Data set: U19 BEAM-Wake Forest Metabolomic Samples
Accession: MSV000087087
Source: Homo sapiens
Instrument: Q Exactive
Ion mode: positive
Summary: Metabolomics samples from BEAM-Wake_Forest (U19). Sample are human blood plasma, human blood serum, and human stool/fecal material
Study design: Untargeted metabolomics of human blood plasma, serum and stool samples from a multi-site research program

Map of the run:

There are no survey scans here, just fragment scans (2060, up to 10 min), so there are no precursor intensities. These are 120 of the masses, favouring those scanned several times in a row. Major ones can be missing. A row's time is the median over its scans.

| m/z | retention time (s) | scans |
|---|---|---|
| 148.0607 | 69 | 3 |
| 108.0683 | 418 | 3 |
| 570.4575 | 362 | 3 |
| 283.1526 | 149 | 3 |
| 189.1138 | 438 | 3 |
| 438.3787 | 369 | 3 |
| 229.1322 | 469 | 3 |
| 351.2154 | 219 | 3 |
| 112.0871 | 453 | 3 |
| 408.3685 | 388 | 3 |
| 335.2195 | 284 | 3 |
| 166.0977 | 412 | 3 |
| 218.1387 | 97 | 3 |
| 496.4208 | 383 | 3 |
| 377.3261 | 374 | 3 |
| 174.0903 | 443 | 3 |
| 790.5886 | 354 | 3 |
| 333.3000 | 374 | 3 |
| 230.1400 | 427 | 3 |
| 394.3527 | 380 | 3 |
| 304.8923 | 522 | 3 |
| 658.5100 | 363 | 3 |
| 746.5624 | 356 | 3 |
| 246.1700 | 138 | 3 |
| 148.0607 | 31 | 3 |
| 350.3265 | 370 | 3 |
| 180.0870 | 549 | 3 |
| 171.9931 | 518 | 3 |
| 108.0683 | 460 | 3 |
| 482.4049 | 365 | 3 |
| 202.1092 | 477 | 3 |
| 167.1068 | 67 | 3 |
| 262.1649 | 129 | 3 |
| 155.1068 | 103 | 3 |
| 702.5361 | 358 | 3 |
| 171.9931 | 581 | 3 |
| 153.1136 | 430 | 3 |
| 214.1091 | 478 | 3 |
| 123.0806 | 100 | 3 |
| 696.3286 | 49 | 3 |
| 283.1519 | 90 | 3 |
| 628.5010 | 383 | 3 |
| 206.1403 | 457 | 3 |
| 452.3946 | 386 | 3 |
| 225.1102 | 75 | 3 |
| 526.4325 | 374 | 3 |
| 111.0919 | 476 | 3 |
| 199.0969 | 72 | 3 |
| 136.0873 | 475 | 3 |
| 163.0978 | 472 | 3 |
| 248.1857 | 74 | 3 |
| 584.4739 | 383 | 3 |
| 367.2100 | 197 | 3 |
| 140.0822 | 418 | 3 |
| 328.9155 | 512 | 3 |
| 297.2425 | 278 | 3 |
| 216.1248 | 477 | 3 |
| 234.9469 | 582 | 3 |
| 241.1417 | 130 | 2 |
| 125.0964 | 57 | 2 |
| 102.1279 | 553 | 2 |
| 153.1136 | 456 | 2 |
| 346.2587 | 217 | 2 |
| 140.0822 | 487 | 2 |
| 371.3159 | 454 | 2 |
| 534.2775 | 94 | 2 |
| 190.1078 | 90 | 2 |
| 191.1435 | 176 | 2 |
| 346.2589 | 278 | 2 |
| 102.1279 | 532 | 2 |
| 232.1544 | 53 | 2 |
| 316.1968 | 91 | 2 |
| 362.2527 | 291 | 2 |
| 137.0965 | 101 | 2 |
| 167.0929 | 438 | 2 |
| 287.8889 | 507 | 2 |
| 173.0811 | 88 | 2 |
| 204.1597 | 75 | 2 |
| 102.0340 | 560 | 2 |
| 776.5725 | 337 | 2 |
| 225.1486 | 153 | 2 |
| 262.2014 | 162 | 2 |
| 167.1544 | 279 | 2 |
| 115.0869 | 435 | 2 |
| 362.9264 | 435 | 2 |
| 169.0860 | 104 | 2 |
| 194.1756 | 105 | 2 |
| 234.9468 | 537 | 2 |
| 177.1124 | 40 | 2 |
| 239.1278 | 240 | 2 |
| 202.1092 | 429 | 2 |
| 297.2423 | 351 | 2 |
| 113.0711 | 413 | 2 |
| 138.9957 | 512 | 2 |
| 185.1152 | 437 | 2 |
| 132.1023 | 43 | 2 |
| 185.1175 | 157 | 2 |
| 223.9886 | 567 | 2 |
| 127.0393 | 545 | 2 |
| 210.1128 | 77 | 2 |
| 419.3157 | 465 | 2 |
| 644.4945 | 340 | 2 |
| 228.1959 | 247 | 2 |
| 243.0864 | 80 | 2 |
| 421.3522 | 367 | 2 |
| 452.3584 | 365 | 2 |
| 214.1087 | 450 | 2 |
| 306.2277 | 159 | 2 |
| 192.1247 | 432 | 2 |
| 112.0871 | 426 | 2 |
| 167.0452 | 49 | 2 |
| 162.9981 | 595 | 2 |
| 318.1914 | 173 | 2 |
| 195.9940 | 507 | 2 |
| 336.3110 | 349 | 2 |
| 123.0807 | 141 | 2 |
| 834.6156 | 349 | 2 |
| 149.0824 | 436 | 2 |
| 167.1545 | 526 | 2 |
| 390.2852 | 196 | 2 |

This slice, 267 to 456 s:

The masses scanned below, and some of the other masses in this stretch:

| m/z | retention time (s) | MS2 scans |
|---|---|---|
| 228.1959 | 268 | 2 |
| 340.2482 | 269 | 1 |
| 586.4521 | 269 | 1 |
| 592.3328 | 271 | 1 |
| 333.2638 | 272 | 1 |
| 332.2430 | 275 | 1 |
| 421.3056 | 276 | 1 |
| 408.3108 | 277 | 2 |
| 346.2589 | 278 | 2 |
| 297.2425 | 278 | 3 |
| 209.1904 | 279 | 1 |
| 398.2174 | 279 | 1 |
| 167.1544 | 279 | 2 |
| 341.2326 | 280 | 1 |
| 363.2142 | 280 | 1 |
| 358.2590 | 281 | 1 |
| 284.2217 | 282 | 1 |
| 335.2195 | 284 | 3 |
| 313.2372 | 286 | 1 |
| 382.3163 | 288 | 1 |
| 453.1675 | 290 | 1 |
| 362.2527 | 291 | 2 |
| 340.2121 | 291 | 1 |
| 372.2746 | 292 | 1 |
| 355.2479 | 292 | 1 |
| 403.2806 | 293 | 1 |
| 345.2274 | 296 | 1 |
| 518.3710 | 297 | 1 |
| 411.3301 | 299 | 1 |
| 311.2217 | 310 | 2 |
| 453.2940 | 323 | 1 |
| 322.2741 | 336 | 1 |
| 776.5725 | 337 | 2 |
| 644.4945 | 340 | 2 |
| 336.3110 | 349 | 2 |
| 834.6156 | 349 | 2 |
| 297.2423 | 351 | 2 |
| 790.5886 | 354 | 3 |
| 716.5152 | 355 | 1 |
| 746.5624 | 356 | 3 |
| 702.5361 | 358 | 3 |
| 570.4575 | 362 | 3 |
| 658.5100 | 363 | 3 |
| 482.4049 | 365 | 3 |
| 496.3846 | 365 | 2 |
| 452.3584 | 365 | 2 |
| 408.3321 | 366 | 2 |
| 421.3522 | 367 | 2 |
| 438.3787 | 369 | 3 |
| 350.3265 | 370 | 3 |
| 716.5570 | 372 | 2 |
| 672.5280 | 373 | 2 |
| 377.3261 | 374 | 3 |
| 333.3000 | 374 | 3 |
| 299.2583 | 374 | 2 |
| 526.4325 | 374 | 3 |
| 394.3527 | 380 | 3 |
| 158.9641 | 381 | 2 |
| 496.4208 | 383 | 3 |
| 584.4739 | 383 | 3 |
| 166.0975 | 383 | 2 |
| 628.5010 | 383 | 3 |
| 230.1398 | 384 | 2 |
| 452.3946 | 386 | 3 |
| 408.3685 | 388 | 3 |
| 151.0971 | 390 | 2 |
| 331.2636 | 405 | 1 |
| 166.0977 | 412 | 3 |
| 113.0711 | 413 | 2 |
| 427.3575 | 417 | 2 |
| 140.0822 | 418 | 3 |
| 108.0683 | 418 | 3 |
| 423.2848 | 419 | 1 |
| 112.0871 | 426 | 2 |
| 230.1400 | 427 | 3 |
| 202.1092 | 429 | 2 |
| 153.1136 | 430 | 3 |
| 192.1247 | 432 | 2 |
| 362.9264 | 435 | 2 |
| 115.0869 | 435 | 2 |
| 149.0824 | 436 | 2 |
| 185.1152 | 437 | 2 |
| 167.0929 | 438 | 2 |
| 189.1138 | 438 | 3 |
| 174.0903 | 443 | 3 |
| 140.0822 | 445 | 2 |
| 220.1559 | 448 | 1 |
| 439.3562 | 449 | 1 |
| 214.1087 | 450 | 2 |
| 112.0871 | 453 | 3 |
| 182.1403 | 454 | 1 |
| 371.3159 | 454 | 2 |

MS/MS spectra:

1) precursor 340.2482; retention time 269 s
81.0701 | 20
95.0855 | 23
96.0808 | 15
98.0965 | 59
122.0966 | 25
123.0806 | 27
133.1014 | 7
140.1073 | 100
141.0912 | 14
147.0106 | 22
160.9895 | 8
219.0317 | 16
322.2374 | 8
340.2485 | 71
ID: Composition C19H34NO4+; not identified further. (p = 0.98).
Annotated peaks:
- m/z 340.2485 precursor
- m/z 322.2374 C19H32NO3+ (H2O lost)
- m/z 141.0912 C8H13O2+
- m/z 140.1073 C8H14NO+
- m/z 133.1014 C10H13+
- m/z 123.0806 C8H11O+
- m/z 122.0966 C8H12N+
- m/z 98.0965 C6H12N+
- m/z 96.0808 C6H10N+
- m/z 95.0855 C7H11+
- m/z 81.0701 C6H9+

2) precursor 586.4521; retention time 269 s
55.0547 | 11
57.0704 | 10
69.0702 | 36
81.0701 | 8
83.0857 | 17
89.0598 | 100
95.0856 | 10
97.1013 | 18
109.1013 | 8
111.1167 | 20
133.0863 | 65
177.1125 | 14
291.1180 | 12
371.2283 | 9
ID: Ion C29H64NO10+, likely [M+NH4]+ of C29H60O10; structure open. (p = 0.97).
Annotated peaks:
- m/z 371.2283 C16H35O9+
- m/z 177.1125 C8H17O4+
- m/z 133.0863 C6H13O3+
- m/z 111.1167 C8H15+
- m/z 109.1013 C8H13+
- m/z 97.1013 C7H13+
- m/z 95.0856 C7H11+
- m/z 89.0598 C4H9O2+
- m/z 83.0857 C6H11+
- m/z 81.0701 C6H9+
- m/z 69.0702 C5H9+
- m/z 57.0704 C4H9+
- m/z 55.0547 C4H7+
Chance of each structure for C29H60O10 [M+NH4]+:
- CCCCCCCCCCCC(O)COCCOCCOCCOCCOCCOCCOCCOCCO (in silico): 0.11
- CCCCCCCCCCCOCCOCCOCCOCCOCCOCCOCCOCCOCCO: 0.05
- something else: 0.84

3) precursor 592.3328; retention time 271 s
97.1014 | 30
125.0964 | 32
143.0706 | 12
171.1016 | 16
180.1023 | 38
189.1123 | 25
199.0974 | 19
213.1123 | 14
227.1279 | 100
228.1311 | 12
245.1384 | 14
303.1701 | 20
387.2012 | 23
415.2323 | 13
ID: Composition C28H50NO12+; not identified further. (p = 0.98).
Annotated peaks:
- m/z 415.2323 C21H35O8+
- m/z 387.2012 C19H31O8+
- m/z 245.1384 C12H21O5+
- m/z 227.1279 C12H19O4+
- m/z 213.1123 C11H17O4+
- m/z 199.0974 C10H15O4+
- m/z 189.1123 C9H17O4+
- m/z 180.1023 C10H14NO2+
- m/z 171.1016 C9H15O3+
- m/z 143.0706 C7H11O3+
- m/z 125.0964 C8H13O+
- m/z 97.1014 C7H13+

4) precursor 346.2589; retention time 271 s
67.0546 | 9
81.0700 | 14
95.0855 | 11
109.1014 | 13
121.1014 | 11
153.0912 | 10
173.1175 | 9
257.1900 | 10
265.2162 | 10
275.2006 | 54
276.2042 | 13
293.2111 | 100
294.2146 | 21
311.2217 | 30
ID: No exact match. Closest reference: alprostadil, CCCCCC(O)C=CC1C(O)CC(=O)C1CCCCCCC(=O)O ([M+NH4]+ 372.2744), shifted by -26.0157 (-C2H2). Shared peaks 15, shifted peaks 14. That gives C18H32O5 ([M+NH4]+). The link is tentative.
Annotated peaks:
- m/z 311.2217 C18H31O4+ (H2O + NH3 lost)
- m/z 293.2111 C18H29O3+ (2 H2O + NH3 lost)
- m/z 275.2006 C18H27O2+
- m/z 265.2162 C17H29O2+
- m/z 257.1900 C18H25O+
- m/z 121.1014 C9H13+
- m/z 109.1014 C8H13+
- m/z 95.0855 C7H11+
- m/z 81.0700 C6H9+
- m/z 67.0546 C5H7+

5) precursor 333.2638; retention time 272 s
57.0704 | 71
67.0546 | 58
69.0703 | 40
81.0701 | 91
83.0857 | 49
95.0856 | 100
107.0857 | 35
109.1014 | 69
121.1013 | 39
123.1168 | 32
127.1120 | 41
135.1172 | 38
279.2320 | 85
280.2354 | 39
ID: Ion C18H37O5+, likely [M+H]+ of C18H36O5; structure open. (p = 0.93).
Annotated peaks:
- m/z 279.2320 C18H31O2+ (3 H2O lost)
- m/z 135.1172 C10H15+
- m/z 127.1120 C8H15O+
- m/z 123.1168 C9H15+
- m/z 121.1013 C9H13+
- m/z 109.1014 C8H13+
- m/z 107.0857 C8H11+
- m/z 95.0856 C7H11+
- m/z 83.0857 C6H11+
- m/z 81.0701 C6H9+
- m/z 69.0703 C5H9+
- m/z 67.0546 C5H7+
- m/z 57.0704 C4H9+
Chance of each structure for C18H36O5 [M+H]+:
- CCCCCC(O)C(O)CC(O)CCCCCCCCC(=O)O (in silico): 0.05
- 9,10,13-trihydroxystearic acid, CCCCCC(O)CCC(O)C(O)CCCCCCCC(=O)O: 0.04
- 9,12,13-trihydroxyoctadecanoic acid, CCCCCC(O)C(O)CCC(O)CCCCCCCC(=O)O (in silico): 0.03
- something else: 0.88

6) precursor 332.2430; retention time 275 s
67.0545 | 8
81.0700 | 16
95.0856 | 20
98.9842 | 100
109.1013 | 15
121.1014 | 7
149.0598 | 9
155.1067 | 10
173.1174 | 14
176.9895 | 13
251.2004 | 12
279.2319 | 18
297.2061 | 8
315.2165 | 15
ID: Ion C17H34NO5+, likely [M+NH4]+ of C17H30O5; structure open. Some main peaks are unassigned, so the spectrum may be mixed.

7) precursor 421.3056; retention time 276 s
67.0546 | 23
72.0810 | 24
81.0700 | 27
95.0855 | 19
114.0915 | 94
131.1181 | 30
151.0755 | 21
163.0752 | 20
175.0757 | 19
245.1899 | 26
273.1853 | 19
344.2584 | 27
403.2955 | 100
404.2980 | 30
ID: Ion C24H41N2O4+, likely [M+H]+ of C24H40N2O4; structure open. (p = 0.82).
Annotated peaks:
- m/z 403.2955 C24H39N2O3+ (H2O lost)
- m/z 344.2584 C22H34NO2+ (C2H7NO2 lost)
- m/z 273.1853 C18H25O2+
- m/z 245.1899 C17H25O+
- m/z 175.0757 C11H11O2+
- m/z 163.0752 C10H11O2+
- m/z 151.0755 C9H11O2+
- m/z 131.1181 C6H15N2O+
- m/z 114.0915 C6H12NO+
- m/z 95.0855 C7H11+
- m/z 81.0700 C6H9+
- m/z 72.0810 C4H10N+
- m/z 67.0546 C5H7+

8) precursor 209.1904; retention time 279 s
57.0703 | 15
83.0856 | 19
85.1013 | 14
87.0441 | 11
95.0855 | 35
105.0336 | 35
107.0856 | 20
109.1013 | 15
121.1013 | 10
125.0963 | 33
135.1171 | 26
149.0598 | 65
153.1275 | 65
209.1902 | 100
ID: Composition C14H25O+; not identified further. (p = 1.00).
Annotated peaks:
- m/z 209.1902 precursor
- m/z 153.1275 C10H17O+ (C4H8 lost)
- m/z 135.1171 C10H15+ (C4H10O lost)
- m/z 125.0963 C8H13O+ (C6H12 lost)
- m/z 121.1013 C9H13+ (C5H12O lost)
- m/z 109.1013 C8H13+
- m/z 107.0856 C8H11+
- m/z 95.0855 C7H11+
- m/z 85.1013 C6H13+
- m/z 83.0856 C6H11+
- m/z 57.0703 C4H9+

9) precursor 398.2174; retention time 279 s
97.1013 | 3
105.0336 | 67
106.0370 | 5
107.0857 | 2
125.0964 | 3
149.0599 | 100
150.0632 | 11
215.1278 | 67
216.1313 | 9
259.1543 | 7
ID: Ion C20H32NO7+, likely [M+NH4]+ of C20H28O7; structure open. (p = 1.00).
Annotated peaks:
- m/z 259.1543 C13H23O5+
- m/z 215.1278 C11H19O4+
- m/z 149.0599 C9H9O2+
- m/z 105.0336 C7H5O+
Chance of each structure for C20H28O7 [M+NH4]+:
- O=C(O)CCCCCCCC(=O)OCCOCCOC(=O)c1ccccc1 (in silico): 0.14
- something else: 0.86

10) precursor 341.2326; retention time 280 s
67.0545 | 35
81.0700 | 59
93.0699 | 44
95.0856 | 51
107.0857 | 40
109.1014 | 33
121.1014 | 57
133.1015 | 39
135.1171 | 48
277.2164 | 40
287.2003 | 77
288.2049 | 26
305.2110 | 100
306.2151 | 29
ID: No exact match. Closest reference: FA 18:2;O3 ([M+H-H2O]+ 311.2217), shifted by +30.0106 (+CH2O). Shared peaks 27, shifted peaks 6. Ion formula C19H33O5+. The formula is firmer than the structure.
Annotated peaks:
- m/z 305.2110 C19H29O3+ (2 H2O lost)
- m/z 287.2003 C19H27O2+ (3 H2O lost)
- m/z 135.1171 C10H15+
- m/z 133.1015 C10H13+
- m/z 121.1014 C9H13+
- m/z 109.1014 C8H13+
- m/z 107.0857 C8H11+
- m/z 95.0856 C7H11+
- m/z 93.0699 C7H9+
- m/z 81.0700 C6H9+
- m/z 67.0545 C5H7+

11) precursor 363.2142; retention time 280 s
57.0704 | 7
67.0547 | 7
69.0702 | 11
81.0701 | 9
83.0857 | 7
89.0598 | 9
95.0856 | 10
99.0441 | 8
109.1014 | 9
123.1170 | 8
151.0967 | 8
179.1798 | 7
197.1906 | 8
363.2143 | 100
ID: Composition C19H32NaO5+; not identified further. This ion alone may not settle the call. (p = 0.93).
Annotated peaks:
- m/z 363.2143 precursor
- m/z 197.1906 C13H25O+
- m/z 179.1798 C13H23+
- m/z 151.0967 C6H15O4+
- m/z 123.1170 C9H15+
- m/z 109.1014 C8H13+
- m/z 99.0441 C5H7O2+
- m/z 95.0856 C7H11+
- m/z 83.0857 C6H11+
- m/z 81.0701 C6H9+
- m/z 69.0702 C5H9+
- m/z 67.0547 C5H7+
- m/z 57.0704 C4H9+

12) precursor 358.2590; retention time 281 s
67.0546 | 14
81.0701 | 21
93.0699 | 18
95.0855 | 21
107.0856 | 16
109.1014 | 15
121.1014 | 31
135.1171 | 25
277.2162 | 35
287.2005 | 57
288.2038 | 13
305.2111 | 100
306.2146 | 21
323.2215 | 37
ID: Ion C19H36NO5+, likely [M+NH4]+ of C19H32O5; structure open. (p = 0.97).
Annotated peaks:
- m/z 323.2215 C19H31O4+ (H2O + NH3 lost)
- m/z 305.2111 C19H29O3+ (2 H2O + NH3 lost)
- m/z 287.2005 C19H27O2+
- m/z 277.2162 C18H29O2+
- m/z 135.1171 C10H15+
- m/z 121.1014 C9H13+
- m/z 109.1014 C8H13+
- m/z 107.0856 C8H11+
- m/z 95.0855 C7H11+
- m/z 93.0699 C7H9+
- m/z 81.0701 C6H9+
- m/z 67.0546 C5H7+

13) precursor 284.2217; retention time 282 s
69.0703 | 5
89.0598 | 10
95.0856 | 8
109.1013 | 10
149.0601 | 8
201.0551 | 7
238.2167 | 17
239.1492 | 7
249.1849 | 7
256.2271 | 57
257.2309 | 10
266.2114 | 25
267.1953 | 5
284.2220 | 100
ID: Composition C16H30NO3+; not identified further. (p = 0.96).
Annotated peaks:
- m/z 284.2220 precursor
- m/z 267.1953 C16H27O3+ (NH3 lost)
- m/z 266.2114 C16H28NO2+ (H2O lost)
- m/z 256.2271 C15H30NO2+ (CO lost)
- m/z 249.1849 C16H25O2+ (H2O + NH3 lost)
- m/z 238.2167 C15H28NO+ (CH2O2 lost)
- m/z 149.0601 C9H9O2+
- m/z 109.1013 C8H13+
- m/z 95.0856 C7H11+
- m/z 69.0703 C5H9+

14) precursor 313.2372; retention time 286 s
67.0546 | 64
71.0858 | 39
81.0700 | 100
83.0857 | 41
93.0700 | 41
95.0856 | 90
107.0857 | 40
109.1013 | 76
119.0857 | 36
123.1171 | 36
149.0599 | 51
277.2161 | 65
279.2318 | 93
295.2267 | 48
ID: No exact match. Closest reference: FA 18:2;O ([M+H-H2O]+ 279.2319), shifted by +34.0055 (+H2O2). 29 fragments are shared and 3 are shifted. That gives C18H33O4+. Likely change: two hydroxyls across a double bond. The formula is firmer than the structure.
Annotated peaks:
- m/z 295.2267 C18H31O3+ (H2O lost)
- m/z 277.2161 C18H29O2+ (2 H2O lost)
- m/z 123.1171 C9H15+
- m/z 119.0857 C9H11+
- m/z 109.1013 C8H13+
- m/z 107.0857 C8H11+
- m/z 95.0856 C7H11+
- m/z 93.0700 C7H9+
- m/z 83.0857 C6H11+
- m/z 81.0700 C6H9+
- m/z 71.0858 C5H11+
- m/z 67.0546 C5H7+

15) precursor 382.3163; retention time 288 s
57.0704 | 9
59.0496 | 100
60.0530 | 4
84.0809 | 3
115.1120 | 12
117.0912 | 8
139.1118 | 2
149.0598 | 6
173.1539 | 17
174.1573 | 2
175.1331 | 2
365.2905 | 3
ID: Ion C19H44NO6+, likely [M+NH4]+ of C19H40O6; structure open. (p = 0.97).
Annotated peaks:
- m/z 173.1539 C10H21O2+
- m/z 117.0912 C6H13O2+
- m/z 115.1120 C7H15O+
- m/z 59.0496 C3H7O+
- m/z 57.0704 C4H9+
Chance of each structure for C19H40O6 [M+NH4]+:
- 5,8,11,14-tetramethyl-4,7,10,13,16-pentaoxaicosan-2-ol, CCCCOCC(C)OCC(C)OCC(C)OCC(C)OCC(C)O: 0.21
- CCCCOC(C)COC(C)COC(C)COC(C)COC(C)CO: 0.10
- CC(C)COC(C)COC(C)COC(C)COC(C)COC(C)CO: 0.06
- something else: 0.63

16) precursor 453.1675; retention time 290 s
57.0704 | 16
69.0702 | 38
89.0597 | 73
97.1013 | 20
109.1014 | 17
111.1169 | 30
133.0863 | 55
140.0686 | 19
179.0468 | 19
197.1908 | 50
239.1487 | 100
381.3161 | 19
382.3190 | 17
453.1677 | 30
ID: Ranked ion formulas (unconfirmed): C22H30O8P+, score 0.68. If right, neutral C22H29O8P, [M+H]+. Under C22H30O8P+: peaks explained: 197.1908 C13H25O+, 179.0468 C6H12O4P+, 133.0863 C6H13O3+, 111.1169 C8H15+, 109.1014 C8H13+, 97.1013 C7H13+, 89.0597 C4H9O2+, 69.0702 C5H9+, 57.0704 C4H9+.

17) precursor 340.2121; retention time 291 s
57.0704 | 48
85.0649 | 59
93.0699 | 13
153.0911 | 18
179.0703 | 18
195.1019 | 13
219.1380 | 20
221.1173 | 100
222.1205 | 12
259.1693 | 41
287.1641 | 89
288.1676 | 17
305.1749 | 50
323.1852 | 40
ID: Composition C18H30NO5+; not identified further. (p = 0.99).
Annotated peaks:
- m/z 323.1852 C18H27O5+ (NH3 lost)
- m/z 305.1749 C18H25O4+ (H2O + NH3 lost)
- m/z 287.1641 C18H23O3+ (2 H2O + NH3 lost)
- m/z 259.1693 C17H23O2+
- m/z 221.1173 C13H17O3+
- m/z 219.1380 C14H19O2+
- m/z 195.1019 C11H15O3+
- m/z 179.0703 C10H11O3+
- m/z 153.0911 C9H13O2+
- m/z 93.0699 C7H9+
- m/z 85.0649 C5H9O+
- m/z 57.0704 C4H9+

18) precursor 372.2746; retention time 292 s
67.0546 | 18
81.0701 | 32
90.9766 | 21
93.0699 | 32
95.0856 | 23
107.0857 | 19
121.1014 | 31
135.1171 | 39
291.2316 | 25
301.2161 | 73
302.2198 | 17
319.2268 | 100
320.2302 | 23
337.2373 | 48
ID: Ion C20H38NO5+, likely [M+NH4]+ of C20H34O5; structure open. (p = 0.99).
Annotated peaks:
- m/z 337.2373 C20H33O4+ (H2O + NH3 lost)
- m/z 319.2268 C20H31O3+ (2 H2O + NH3 lost)
- m/z 301.2161 C20H29O2+
- m/z 291.2316 C19H31O2+
- m/z 135.1171 C10H15+
- m/z 121.1014 C9H13+
- m/z 107.0857 C8H11+
- m/z 95.0856 C7H11+
- m/z 93.0699 C7H9+
- m/z 81.0701 C6H9+
- m/z 67.0546 C5H7+

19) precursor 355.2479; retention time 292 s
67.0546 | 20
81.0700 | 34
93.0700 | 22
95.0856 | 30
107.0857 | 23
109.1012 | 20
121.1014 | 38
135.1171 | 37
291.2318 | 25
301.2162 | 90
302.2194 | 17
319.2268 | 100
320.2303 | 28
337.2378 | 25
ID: Elutes with scan 18, and together they fit one molecule, C20H34O5, as [M+NH4]+ there and [M+H]+ here. The ion is then C20H35O5+.
Annotated peaks:
- m/z 337.2378 C20H33O4+ (H2O lost)
- m/z 319.2268 C20H31O3+ (2 H2O lost)
- m/z 301.2162 C20H29O2+ (3 H2O lost)
- m/z 291.2318 C19H31O2+ (CH2O2 + H2O lost)
- m/z 135.1171 C10H15+
- m/z 121.1014 C9H13+
- m/z 109.1012 C8H13+
- m/z 107.0857 C8H11+
- m/z 95.0856 C7H11+
- m/z 93.0700 C7H9+
- m/z 81.0700 C6H9+
- m/z 67.0546 C5H7+

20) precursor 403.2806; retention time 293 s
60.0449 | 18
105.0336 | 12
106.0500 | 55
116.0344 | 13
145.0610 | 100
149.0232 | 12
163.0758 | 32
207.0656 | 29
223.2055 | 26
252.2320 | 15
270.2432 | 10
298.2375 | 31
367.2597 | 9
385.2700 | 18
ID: Ion C20H39N2O6+, likely [M+H]+ of C20H38N2O6; structure open. (p = 0.97).
Annotated peaks:
- m/z 385.2700 C20H37N2O5+ (H2O lost)
- m/z 367.2597 C20H35N2O4+ (2 H2O lost)
- m/z 298.2375 C17H32NO3+
- m/z 270.2432 C16H32NO2+
- m/z 252.2320 C16H30NO+
- m/z 223.2055 C15H27O+
- m/z 207.0656 C11H11O4+
- m/z 163.0758 C10H11O2+
- m/z 149.0232 C8H5O3+
- m/z 145.0610 C5H9N2O3+
- m/z 116.0344 C4H6NO3+
- m/z 106.0500 C3H8NO3+
- m/z 105.0336 C7H5O+
- m/z 60.0449 C2H6NO+
Chance of each structure for C20H38N2O6 [M+H]+:
- CC(C)CCCCCCCCCC(O)CC(=O)NCC(=O)NC(CO)C(=O)O (in silico): 0.12
- CCCCCCCCCCCCC(O)CC(=O)NCC(=O)NC(CO)C(=O)O (in silico): 0.06
- something else: 0.82

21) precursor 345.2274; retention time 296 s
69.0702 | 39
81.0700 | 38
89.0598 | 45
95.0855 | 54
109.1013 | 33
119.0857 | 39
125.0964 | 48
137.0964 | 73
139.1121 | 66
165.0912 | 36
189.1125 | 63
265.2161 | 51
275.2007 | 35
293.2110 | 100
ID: Ion C18H33O6+, likely [M+H]+ of C18H32O6; structure open. (p = 0.85).
Annotated peaks:
- m/z 265.2161 C17H29O2+ (CH4O4 lost)
- m/z 189.1125 C9H17O4+
- m/z 165.0912 C10H13O2+
- m/z 139.1121 C9H15O+
- m/z 137.0964 C9H13O+
- m/z 125.0964 C8H13O+
- m/z 119.0857 C9H11+
- m/z 109.1013 C8H13+
- m/z 95.0855 C7H11+
- m/z 89.0598 C4H9O2+
- m/z 81.0700 C6H9+
- m/z 69.0702 C5H9+

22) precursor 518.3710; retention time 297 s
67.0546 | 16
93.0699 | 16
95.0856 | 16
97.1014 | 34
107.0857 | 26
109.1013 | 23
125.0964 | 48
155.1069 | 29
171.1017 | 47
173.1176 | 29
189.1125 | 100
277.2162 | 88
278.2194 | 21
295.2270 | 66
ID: By mass alone: 173.1176 C9H17O3+, 171.1017 C9H15O3+, 155.1069 C9H15O2+, 125.0964 C8H13O+, 109.1013 C8H13+, 107.0857 C8H11+, 97.1014 C7H13+, 95.0856 C7H11+, 93.0699 C7H9+, 67.0546 C5H7+.

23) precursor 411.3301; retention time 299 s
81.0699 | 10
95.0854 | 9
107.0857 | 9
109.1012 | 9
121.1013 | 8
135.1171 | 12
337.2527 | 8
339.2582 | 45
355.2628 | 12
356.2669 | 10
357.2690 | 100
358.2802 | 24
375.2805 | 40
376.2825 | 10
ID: By mass alone: 135.1171 C10H15+, 121.1013 C9H13+, 109.1012 C8H13+, 107.0857 C8H11+, 95.0854 C7H11+, 81.0699 C6H9+.

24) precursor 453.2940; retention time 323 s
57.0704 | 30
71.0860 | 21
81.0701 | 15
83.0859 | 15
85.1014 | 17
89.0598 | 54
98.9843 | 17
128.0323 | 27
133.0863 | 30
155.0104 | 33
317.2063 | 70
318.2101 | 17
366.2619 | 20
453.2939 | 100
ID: Ion C22H42N2NaO6+, likely [M+Na]+ of C22H42N2O6; structure open. This ion alone may not settle the call. (p = 0.89).
Annotated peaks:
- m/z 453.2939 precursor
- m/z 366.2619 C19H37NNaO4+ (C3H5NO2 lost)
- m/z 128.0323 C3H7NNaO3+
- m/z 85.1014 C6H13+
- m/z 83.0859 C6H11+
- m/z 81.0701 C6H9+
- m/z 71.0860 C5H11+
- m/z 57.0704 C4H9+

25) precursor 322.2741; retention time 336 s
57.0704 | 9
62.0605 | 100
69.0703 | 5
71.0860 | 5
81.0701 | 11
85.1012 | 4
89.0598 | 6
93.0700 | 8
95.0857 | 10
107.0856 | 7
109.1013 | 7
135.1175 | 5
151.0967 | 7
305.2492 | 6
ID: Fragments are those of a N-acylethanolamine. Mass fits NAE 18:3, C20H35NO2, as [M+H]+.
Annotated peaks:
- m/z 135.1175 C10H15+
- m/z 109.1013 C8H13+
- m/z 107.0856 C8H11+
- m/z 95.0857 C7H11+
- m/z 93.0700 C7H9+
- m/z 85.1012 C6H13+
- m/z 81.0701 C6H9+
- m/z 71.0860 C5H11+
- m/z 69.0703 C5H9+
- m/z 62.0605 C2H8NO+
- m/z 57.0704 C4H9+

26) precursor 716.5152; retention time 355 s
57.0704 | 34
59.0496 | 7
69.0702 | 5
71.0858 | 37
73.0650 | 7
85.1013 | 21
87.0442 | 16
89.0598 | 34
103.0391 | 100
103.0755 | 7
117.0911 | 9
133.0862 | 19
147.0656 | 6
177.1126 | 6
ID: Tentatively CCCCCCCCCCCCCOCCOCCOCCOCCOCCOCCOCCOCCOCCOCCOCC(=O)O or a related isomer (C35H70O13, [M+NH4]+). (p = 0.58).
Annotated peaks:
- m/z 177.1126 C8H17O4+
- m/z 147.0656 C6H11O4+
- m/z 133.0862 C6H13O3+
- m/z 117.0911 C6H13O2+
- m/z 103.0755 C5H11O2+
- m/z 103.0391 C4H7O3+
- m/z 89.0598 C4H9O2+
- m/z 87.0442 C4H7O2+
- m/z 85.1013 C6H13+
- m/z 73.0650 C4H9O+
- m/z 71.0858 C5H11+
- m/z 69.0702 C5H9+
- m/z 59.0496 C3H7O+
- m/z 57.0704 C4H9+

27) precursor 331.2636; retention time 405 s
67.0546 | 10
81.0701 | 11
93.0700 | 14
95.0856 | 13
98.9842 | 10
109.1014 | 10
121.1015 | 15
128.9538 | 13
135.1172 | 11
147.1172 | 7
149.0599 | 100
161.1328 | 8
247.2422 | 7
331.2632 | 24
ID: Tentative composition C22H35O2+. (p = 0.83).
Annotated peaks:
- m/z 331.2632 precursor
- m/z 247.2422 C18H31+ (C4H4O2 lost)
- m/z 161.1328 C12H17+
- m/z 149.0599 C9H9O2+
- m/z 147.1172 C11H15+
- m/z 135.1172 C10H15+
- m/z 121.1015 C9H13+
- m/z 109.1014 C8H13+
- m/z 95.0856 C7H11+
- m/z 93.0700 C7H9+
- m/z 81.0701 C6H9+
- m/z 67.0546 C5H7+
Chance of each structure for C22H34O2 [M+H]+:
- CC(=O)OC1CCC2C3CCC4CC=C(C)CC4(C)C3CCC12C: 0.15
- CC(=O)OC1CCC2C3CCC4CC(C)=CCC4(C)C3CCC12C: 0.06
- C=C1CCC2(C)C(CCC3C2CCC2(C)C(OC(C)=O)CCC32)C1: 0.03
- something else: 0.76

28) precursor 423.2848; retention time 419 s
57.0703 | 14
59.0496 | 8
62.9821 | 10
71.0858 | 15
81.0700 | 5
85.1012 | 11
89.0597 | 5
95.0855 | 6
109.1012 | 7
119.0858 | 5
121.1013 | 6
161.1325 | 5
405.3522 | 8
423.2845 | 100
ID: Ranked ion formulas (unconfirmed): C23H39N2O5+, score 0.32. By mass alone: 161.1325 C12H17+, 121.1013 C9H13+, 119.0858 C9H11+, 109.1012 C8H13+, 95.0855 C7H11+, 89.0597 C4H9O2+, 85.1012 C6H13+, 81.0700 C6H9+, 71.0858 C5H11+, 59.0496 C3H7O+, 57.0703 C4H9+. Often a marker: 89.0597 (polyethylene glycol unit); isomers are possible.

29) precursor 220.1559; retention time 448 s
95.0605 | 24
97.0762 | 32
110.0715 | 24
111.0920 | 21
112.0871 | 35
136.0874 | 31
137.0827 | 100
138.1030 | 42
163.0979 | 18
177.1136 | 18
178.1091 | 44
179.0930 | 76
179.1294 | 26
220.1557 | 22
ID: Tentative composition C11H18N5+. (p = 0.52).
Annotated peaks:
- m/z 220.1557 precursor
- m/z 179.1294 C9H15N4+ (C2H3N lost)
- m/z 178.1091 C8H12N5+ (C3H6 lost)
- m/z 163.0979 C8H11N4+ (C3H7N lost)
- m/z 138.1030 C7H12N3+ (C4H6N2 lost)
- m/z 137.0827 C6H9N4+ (C5H9N lost)
- m/z 136.0874 C7H10N3+ (C4H8N2 lost)
- m/z 112.0871 C5H10N3+
- m/z 111.0920 C6H11N2+
- m/z 110.0715 C5H8N3+
- m/z 97.0762 C5H9N2+
- m/z 95.0605 C5H7N2+

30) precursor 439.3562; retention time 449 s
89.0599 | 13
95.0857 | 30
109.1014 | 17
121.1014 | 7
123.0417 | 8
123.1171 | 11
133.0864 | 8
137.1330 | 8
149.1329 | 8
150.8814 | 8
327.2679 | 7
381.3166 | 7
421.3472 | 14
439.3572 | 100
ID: Composition C30H47O2+; not identified further. A better scan would help confirm this. (p = 0.97).
Annotated peaks:
- m/z 439.3572 precursor
- m/z 421.3472 C30H45O+ (H2O lost)
- m/z 381.3166 C27H41O+ (C3H6O lost)
- m/z 327.2679 C23H35O+
- m/z 149.1329 C11H17+
- m/z 137.1330 C10H17+
- m/z 123.1171 C9H15+
- m/z 121.1014 C9H13+
- m/z 109.1014 C8H13+
- m/z 95.0857 C7H11+

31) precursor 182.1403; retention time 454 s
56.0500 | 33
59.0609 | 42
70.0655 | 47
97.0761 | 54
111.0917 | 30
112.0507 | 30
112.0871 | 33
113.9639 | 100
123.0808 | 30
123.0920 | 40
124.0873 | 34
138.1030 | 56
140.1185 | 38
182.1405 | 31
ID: By mass alone: 140.1185 C7H14N3+, 138.1030 C7H12N3+, 124.0873 C6H10N3+, 123.0920 C7H11N2+, 123.0808 C8H11O+, 112.0871 C5H10N3+, 111.0917 C6H11N2+, 97.0761 C5H9N2+, 59.0609 C2H7N2+.

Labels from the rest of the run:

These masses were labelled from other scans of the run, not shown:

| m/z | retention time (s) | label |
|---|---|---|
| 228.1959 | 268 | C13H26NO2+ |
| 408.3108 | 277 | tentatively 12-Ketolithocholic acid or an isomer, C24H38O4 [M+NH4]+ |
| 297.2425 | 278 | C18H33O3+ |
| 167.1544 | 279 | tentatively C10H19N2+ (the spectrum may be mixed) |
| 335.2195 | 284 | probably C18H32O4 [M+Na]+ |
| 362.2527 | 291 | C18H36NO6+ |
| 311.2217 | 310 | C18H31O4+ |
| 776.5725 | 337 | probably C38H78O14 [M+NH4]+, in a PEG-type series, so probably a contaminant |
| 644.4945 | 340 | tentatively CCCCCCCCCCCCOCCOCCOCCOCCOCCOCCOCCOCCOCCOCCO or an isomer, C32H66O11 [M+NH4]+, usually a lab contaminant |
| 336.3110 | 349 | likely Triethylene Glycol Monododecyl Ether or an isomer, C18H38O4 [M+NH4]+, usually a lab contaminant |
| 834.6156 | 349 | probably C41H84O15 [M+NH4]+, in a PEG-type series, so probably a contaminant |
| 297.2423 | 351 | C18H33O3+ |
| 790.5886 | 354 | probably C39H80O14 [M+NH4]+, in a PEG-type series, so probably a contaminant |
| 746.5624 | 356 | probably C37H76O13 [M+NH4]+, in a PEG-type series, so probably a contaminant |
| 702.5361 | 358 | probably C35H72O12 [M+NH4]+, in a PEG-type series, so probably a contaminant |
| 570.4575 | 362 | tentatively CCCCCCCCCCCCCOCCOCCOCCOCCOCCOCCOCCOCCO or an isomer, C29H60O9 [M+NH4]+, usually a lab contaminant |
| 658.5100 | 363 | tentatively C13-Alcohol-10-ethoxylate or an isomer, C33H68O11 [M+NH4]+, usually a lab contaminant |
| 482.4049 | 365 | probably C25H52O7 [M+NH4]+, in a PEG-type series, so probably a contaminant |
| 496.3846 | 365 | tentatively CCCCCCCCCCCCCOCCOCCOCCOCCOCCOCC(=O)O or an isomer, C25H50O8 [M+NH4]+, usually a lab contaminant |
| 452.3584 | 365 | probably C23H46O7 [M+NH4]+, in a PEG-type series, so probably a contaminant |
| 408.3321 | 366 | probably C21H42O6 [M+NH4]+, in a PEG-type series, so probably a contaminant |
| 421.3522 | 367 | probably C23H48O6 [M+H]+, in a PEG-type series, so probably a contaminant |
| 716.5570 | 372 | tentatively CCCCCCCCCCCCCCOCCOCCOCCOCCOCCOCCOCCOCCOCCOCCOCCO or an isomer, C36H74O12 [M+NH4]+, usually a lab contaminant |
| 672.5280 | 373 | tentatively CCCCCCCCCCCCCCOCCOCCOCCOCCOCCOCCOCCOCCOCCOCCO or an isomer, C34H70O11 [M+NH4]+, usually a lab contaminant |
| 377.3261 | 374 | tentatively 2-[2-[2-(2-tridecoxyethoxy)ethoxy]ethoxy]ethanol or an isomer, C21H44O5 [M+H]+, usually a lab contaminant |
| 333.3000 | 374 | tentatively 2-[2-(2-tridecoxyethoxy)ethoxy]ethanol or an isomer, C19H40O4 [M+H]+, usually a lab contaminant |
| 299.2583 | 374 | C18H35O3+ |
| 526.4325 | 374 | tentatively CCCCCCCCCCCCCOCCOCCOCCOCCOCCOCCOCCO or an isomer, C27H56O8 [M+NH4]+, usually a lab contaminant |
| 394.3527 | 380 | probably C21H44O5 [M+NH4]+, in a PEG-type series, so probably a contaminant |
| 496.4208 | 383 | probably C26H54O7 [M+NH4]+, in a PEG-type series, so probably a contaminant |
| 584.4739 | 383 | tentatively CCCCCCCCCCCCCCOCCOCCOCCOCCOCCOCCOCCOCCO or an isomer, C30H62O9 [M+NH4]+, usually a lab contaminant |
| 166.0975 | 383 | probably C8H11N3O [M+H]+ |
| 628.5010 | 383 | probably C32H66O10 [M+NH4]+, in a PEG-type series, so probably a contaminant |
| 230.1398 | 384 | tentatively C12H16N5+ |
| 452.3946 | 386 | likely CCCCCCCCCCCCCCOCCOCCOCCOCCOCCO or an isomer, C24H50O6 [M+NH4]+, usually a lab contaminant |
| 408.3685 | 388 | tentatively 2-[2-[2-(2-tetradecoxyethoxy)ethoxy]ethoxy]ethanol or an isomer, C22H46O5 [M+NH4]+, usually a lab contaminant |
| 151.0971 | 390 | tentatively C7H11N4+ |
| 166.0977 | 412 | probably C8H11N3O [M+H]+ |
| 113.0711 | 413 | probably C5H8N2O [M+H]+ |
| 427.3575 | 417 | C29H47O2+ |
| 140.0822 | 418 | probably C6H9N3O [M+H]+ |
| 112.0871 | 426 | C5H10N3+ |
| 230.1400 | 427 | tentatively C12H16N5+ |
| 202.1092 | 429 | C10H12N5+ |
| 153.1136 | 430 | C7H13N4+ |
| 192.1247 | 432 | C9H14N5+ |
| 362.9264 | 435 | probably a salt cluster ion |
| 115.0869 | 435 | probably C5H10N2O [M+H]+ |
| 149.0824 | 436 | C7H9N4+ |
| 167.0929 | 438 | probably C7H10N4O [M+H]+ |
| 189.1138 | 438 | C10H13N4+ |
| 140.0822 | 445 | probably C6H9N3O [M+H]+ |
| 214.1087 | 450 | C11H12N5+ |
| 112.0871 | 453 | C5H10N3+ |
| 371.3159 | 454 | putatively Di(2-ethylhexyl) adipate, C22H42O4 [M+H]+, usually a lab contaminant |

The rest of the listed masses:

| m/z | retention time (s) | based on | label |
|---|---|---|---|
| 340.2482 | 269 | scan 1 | C19H34NO4+ |
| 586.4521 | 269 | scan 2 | probably C29H60O10 [M+NH4]+ |
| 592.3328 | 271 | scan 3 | C28H50NO12+ |
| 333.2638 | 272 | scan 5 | probably C18H36O5 [M+H]+ |
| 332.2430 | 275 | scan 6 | probably C17H30O5 [M+NH4]+ (the spectrum may be mixed) |
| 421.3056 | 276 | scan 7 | probably C24H40N2O4 [M+H]+ |
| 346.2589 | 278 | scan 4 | probably C18H32O5 [M+NH4]+ |
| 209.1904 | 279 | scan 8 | C14H25O+ |
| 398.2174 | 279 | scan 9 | probably C20H28O7 [M+NH4]+ |
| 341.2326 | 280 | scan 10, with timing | probably [M+H]+ of the molecule that gives 358.2590 (C19H32O5) |
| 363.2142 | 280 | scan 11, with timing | probably [M+Na]+ of the molecule that gives 358.2590 (C19H32O5) |
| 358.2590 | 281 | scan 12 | probably C19H32O5 [M+NH4]+ |
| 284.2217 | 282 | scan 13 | C16H30NO3+ |
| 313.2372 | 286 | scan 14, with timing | probably [M+H]+ of the molecule that gives 335.2195 (C18H32O4) |
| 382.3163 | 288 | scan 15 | probably C19H40O6 [M+NH4]+ |
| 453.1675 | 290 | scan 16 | no label |
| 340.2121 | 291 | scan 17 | C18H30NO5+ |
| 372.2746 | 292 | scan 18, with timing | probably [M+NH4]+ of the molecule that gives 355.2479 (C20H34O5) |
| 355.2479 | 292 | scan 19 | probably C20H34O5 [M+H]+ |
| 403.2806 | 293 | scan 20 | probably C20H38N2O6 [M+H]+ |
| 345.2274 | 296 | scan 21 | probably C18H32O6 [M+H]+ |
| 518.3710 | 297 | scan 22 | no label |
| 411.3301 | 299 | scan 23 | no label |
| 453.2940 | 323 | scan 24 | probably C22H42N2O6 [M+Na]+ |
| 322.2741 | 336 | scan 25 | NAE 18:3, C20H35NO2 [M+H]+ |
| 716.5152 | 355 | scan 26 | tentatively CCCCCCCCCCCCCOCCOCCOCCOCCOCCOCCOCCOCCOCCOCCOCC(=O)O or an isomer, C35H70O13 [M+NH4]+, usually a lab contaminant |
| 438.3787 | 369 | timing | probably [M+NH4]+ of the molecule that gives 421.3522 (C23H48O6), in a PEG-type series, so probably a contaminant |
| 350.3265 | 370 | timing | probably [M+NH4]+ of the molecule that gives 333.3000 (tentatively 2-[2-(2-tridecoxyethoxy)ethoxy]ethanol or an isomer), usually a lab contaminant |
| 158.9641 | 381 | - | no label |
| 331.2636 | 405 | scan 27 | tentatively C22H35O2+ |
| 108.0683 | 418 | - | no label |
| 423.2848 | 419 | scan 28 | no label |
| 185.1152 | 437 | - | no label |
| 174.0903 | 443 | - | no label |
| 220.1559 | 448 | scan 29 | tentatively C11H18N5+ |
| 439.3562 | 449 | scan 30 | probably C30H47O2+ |
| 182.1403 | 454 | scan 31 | no label |

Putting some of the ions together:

- At 281 s, 3 masses probably come from one molecule, C19H32O5: 358.2590 [M+NH4]+, 341.2326 [M+H]+ and 363.2142 [M+Na]+.
- At 284 s, 2 masses probably come from one molecule, C18H32O4: 335.2195 [M+Na]+ and 313.2372 [M+H]+.
- At 292 s, 2 masses probably come from one molecule, C20H34O5: 355.2479 [M+H]+ and 372.2746 [M+NH4]+.
- At 367 s, 2 masses probably come from one molecule, C23H48O6, in a PEG-type series, so probably a contaminant: 421.3522 [M+H]+ and 438.3787 [M+NH4]+.
- At 374 s, 2 masses probably come from one molecule, tentatively 2-[2-(2-tridecoxyethoxy)ethoxy]ethanol or an isomer (C19H40O4), usually a lab contaminant: 333.3000 [M+H]+ and 350.3265 [M+NH4]+.